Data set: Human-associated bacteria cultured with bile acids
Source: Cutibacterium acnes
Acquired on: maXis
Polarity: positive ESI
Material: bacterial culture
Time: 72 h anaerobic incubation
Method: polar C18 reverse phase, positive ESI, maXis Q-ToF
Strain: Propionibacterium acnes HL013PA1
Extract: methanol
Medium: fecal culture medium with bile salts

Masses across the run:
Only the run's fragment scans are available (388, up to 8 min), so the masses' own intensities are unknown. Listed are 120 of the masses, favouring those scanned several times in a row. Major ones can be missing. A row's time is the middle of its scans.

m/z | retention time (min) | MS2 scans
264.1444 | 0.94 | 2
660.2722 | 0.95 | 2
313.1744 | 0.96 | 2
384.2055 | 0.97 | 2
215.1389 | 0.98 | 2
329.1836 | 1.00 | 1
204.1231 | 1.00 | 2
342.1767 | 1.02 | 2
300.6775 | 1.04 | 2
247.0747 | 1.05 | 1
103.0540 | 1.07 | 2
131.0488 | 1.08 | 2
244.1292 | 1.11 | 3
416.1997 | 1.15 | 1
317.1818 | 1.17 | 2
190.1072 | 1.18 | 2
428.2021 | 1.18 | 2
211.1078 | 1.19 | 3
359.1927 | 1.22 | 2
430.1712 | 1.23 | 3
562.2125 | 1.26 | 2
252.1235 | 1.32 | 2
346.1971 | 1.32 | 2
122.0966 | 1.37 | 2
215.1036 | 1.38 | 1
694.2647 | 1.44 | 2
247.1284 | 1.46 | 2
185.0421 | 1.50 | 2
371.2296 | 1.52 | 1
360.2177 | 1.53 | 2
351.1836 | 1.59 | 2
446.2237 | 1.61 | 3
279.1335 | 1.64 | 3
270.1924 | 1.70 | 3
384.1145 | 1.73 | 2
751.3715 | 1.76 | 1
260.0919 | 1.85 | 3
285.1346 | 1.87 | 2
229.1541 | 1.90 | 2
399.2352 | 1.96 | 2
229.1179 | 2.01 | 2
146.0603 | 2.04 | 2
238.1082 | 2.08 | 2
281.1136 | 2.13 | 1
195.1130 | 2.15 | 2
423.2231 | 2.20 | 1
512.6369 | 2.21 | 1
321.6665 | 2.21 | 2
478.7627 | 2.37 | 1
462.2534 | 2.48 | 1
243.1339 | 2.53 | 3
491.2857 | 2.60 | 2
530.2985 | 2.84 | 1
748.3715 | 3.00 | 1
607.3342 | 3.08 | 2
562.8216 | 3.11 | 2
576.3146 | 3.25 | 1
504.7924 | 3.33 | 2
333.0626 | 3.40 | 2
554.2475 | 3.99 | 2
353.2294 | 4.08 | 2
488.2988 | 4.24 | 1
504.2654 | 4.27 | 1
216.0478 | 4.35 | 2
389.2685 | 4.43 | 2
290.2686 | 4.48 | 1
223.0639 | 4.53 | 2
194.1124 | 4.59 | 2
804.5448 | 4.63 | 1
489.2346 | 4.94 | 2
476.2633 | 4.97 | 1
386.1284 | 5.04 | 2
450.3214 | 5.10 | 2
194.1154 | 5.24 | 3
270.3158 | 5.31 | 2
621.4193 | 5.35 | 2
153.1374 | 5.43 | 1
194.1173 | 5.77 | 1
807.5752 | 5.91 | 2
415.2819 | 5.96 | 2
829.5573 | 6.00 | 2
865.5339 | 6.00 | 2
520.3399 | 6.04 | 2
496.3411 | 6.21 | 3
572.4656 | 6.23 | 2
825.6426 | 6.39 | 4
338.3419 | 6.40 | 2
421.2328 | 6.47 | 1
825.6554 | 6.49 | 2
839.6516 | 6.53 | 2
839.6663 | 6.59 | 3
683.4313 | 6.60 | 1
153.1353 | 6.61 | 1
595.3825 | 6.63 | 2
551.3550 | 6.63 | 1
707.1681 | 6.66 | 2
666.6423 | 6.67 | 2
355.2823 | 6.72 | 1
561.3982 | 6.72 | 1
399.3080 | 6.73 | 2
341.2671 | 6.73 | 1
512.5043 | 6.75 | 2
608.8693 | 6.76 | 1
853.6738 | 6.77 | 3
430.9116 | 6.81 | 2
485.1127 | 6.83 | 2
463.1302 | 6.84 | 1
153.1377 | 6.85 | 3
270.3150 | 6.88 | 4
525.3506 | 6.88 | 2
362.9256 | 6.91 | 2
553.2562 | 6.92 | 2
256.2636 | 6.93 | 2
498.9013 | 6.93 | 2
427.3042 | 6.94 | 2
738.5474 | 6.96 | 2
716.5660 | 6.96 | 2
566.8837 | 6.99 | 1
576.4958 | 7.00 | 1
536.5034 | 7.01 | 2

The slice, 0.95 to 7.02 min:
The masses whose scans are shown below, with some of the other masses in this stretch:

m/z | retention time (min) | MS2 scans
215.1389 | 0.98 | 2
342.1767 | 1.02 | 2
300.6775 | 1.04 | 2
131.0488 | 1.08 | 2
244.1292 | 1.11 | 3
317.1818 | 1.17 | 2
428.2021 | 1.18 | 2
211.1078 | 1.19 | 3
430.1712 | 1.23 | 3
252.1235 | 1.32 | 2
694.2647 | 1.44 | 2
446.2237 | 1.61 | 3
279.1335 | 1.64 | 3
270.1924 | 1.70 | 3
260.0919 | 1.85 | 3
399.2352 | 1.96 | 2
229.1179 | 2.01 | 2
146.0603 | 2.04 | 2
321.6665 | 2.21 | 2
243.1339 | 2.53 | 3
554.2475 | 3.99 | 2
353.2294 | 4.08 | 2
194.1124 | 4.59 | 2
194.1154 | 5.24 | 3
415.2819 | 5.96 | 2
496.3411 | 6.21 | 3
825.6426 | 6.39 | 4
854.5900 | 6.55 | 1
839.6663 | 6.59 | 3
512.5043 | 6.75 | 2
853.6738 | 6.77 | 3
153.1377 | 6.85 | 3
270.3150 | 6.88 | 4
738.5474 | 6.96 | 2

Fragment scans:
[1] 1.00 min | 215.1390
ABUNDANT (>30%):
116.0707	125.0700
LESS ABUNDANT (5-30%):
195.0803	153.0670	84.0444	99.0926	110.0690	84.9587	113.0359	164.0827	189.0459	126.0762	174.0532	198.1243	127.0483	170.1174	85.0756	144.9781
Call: Ion C10H19N2O3+, likely [M+H]+ of C10H18N2O3; structure open. Confidence 0.79.
Annotated peaks:
- 84.0444 C4H6NO+
- 85.0756 C4H9N2+
- 99.0926 C5H11N2+
- 116.0707 C5H10NO2+ (C5H9NO lost)
- 125.0700 C6H9N2O+ (C4H10O2 lost)
- 164.0827 C10H12O2+•
- 170.1174 C9H16NO2+ (CH3NO lost)

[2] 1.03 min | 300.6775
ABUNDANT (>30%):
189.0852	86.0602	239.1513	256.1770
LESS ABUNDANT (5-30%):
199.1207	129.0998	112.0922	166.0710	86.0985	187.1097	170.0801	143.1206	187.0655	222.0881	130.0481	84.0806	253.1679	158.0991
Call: Fragments with one fitting formula: 86.0602 C4H8NO+, 84.0806 C5H10N+. Commonly read as 84.0806 (lysine or pipecolate immonium), though other structures fit.

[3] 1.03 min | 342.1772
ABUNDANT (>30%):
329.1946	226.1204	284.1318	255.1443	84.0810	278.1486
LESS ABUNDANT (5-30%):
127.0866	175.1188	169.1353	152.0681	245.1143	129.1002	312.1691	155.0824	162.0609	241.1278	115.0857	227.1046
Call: Fragments with one fitting formula: 115.0857 C5H11N2O+, 84.0810 C5H10N+. Commonly read as 84.0810 (lysine or pipecolate immonium), though other structures fit.

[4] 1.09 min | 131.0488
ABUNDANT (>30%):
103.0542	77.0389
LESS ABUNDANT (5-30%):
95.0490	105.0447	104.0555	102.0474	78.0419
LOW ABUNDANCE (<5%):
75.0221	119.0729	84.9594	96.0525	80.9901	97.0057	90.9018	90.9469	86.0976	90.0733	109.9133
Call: Ion formula C9H7O+; adduct and structure open. A better scan would help confirm this. Confidence 0.98.
Annotated peaks:
- 77.0389 C6H5+ (C3H2O lost)
- 103.0542 C8H7+ (CO lost)

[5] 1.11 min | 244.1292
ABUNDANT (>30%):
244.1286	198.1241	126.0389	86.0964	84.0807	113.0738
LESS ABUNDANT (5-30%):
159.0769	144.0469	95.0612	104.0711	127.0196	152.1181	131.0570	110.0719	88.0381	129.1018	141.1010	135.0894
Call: Tentative composition C10H18N3O4+.

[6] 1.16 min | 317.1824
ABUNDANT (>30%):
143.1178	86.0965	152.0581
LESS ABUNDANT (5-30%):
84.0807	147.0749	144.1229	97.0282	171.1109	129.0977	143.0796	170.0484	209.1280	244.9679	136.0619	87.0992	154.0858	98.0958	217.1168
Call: Tentative composition C13H25N4O5+. Confidence 0.52.
Structure candidates for C13H24N4O5 [M+H]+, most likely first:
- Gly-Leu-Gln, CC(C)CC(NC(=O)CN)C(=O)NC(CCC(N)=O)C(=O)O, p=0.15
- Gly-Ile-Gln, CCC(C)C(NC(=O)CN)C(=O)NC(CCC(N)=O)C(=O)O, p=0.04
- something else, p=0.81
Annotated peaks:
- 84.0807 C5H10N+
- 86.0965 C5H12N+
- 97.0282 C5H5O2+
- 98.0958 C6H12N+
- 143.1178 C7H15N2O+
- 152.0581 C7H8N2O2+•
- 154.0858 C8H12NO2+
- 209.1280 C11H17N2O2+
- 217.1168 C9H17N2O4+

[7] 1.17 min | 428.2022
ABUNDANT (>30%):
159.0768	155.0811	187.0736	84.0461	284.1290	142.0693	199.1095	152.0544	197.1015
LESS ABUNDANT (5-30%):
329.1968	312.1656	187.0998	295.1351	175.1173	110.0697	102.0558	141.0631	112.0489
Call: Fragments with one fitting formula: 102.0558 C4H8NO2+.

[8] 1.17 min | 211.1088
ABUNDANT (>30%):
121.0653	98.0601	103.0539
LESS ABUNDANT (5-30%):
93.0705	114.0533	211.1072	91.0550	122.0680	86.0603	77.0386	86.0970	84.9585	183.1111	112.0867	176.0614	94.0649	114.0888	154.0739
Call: Tentative composition C10H15N2O3+. Confidence 0.67.
Annotated peaks:
- 77.0386 C6H5+
- 86.0603 C4H8NO+
- 86.0970 C5H12N+
- 91.0550 C7H7+
- 93.0705 C7H9+
- 94.0649 C6H8N+
- 98.0601 C5H8NO+
- 103.0539 C8H7+
- 121.0653 C8H9O+ (C2H6N2O2 lost)
- 211.1072 C10H15N2O3+ precursor

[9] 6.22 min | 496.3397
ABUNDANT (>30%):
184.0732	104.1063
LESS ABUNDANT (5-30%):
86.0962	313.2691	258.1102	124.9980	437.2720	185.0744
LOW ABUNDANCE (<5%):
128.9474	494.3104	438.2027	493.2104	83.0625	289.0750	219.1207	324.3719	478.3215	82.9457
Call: Level 3: LPC 16:0 | C24H50NO7P | [M+H]+.
Annotated peaks:
- 86.0962 C5H12N+
- 104.1063 C5H14NO+
- 184.0732 C5H15NO4P+
- 258.1102 C8H21NO6P+

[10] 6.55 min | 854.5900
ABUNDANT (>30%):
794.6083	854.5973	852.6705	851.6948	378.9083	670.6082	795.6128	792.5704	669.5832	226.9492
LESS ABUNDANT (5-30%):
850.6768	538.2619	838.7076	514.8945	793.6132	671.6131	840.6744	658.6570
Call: [M+H]+ of PS 41:4, C47H84NO10P (rule-based lipid annotation). Only the total of carbons and double bonds is known.
Annotated peaks:
- 669.5832 C44H77O4+
- 854.5973 C47H85NO10P+ precursor

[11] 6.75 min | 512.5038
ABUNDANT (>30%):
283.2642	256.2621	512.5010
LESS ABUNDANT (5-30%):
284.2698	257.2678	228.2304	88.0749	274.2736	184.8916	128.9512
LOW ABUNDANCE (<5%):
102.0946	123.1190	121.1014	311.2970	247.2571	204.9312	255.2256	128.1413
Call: Ion formula C32H66NO3+; adduct and structure open. Confidence 0.99.
Annotated peaks:
- 88.0749 C4H10NO+
- 256.2621 C16H34NO+
- 274.2736 C16H36NO2+
- 283.2642 C18H35O2+
- 512.5010 C32H66NO3+ precursor

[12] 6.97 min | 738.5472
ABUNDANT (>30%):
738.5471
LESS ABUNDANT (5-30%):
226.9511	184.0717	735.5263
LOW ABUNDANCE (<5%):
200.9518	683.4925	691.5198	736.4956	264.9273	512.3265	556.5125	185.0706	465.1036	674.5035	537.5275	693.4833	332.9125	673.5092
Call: Level 3: PC O-34:5 | C42H76NO7P | [M+H]+.
Annotated peaks:
- 512.3265 C28H49O6P+•
- 537.5275 C38H67N+•
- 674.5035 C41H71O5P+•
- 693.4833 C40H70O7P+ (C2H7N lost)
- 738.5471 C42H77NO7P+ precursor

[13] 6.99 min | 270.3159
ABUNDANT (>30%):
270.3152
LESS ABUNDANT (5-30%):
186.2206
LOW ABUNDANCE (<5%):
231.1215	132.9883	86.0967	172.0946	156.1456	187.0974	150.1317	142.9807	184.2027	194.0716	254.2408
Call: Ion formula C18H40N+; adduct and structure open. Confidence 0.96.
Annotated peaks:
- 86.0967 C5H12N+
- 186.2206 C12H28N+ (C6H12 lost)
- 270.3152 C18H40N+ precursor

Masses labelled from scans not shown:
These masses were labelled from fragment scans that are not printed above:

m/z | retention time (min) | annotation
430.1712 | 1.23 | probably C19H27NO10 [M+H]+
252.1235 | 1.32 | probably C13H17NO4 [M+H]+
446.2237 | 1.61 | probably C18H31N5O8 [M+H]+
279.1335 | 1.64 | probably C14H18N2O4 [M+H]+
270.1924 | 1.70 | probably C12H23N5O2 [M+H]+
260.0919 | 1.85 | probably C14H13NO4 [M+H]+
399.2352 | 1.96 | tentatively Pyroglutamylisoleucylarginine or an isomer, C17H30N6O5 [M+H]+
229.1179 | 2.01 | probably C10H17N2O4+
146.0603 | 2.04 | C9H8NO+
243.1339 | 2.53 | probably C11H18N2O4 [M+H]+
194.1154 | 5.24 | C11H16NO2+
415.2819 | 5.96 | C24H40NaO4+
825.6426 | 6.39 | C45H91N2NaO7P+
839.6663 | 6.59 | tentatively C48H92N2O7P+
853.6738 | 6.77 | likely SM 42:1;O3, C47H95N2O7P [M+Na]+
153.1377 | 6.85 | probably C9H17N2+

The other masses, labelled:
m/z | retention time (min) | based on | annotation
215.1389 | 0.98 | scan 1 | probably C10H18N2O3 [M+H]+
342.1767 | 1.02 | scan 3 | unlabelled
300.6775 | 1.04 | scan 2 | unlabelled
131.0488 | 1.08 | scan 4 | probably C9H7O+
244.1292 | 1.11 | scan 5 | tentatively C10H18N3O4+
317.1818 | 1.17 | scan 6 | tentatively C13H25N4O5+
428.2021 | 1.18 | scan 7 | unlabelled
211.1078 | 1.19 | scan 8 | tentatively C10H15N2O3+
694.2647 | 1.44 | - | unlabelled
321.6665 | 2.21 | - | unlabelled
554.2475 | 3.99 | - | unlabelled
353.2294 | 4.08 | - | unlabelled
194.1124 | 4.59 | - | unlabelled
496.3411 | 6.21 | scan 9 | LPC 16:0, C24H50NO7P [M+H]+
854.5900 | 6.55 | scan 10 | PS 41:4, C47H84NO10P [M+H]+
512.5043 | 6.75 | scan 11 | C32H66NO3+
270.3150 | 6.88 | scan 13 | C18H40N+
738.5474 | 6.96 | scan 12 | PC O-34:5, C42H76NO7P [M+H]+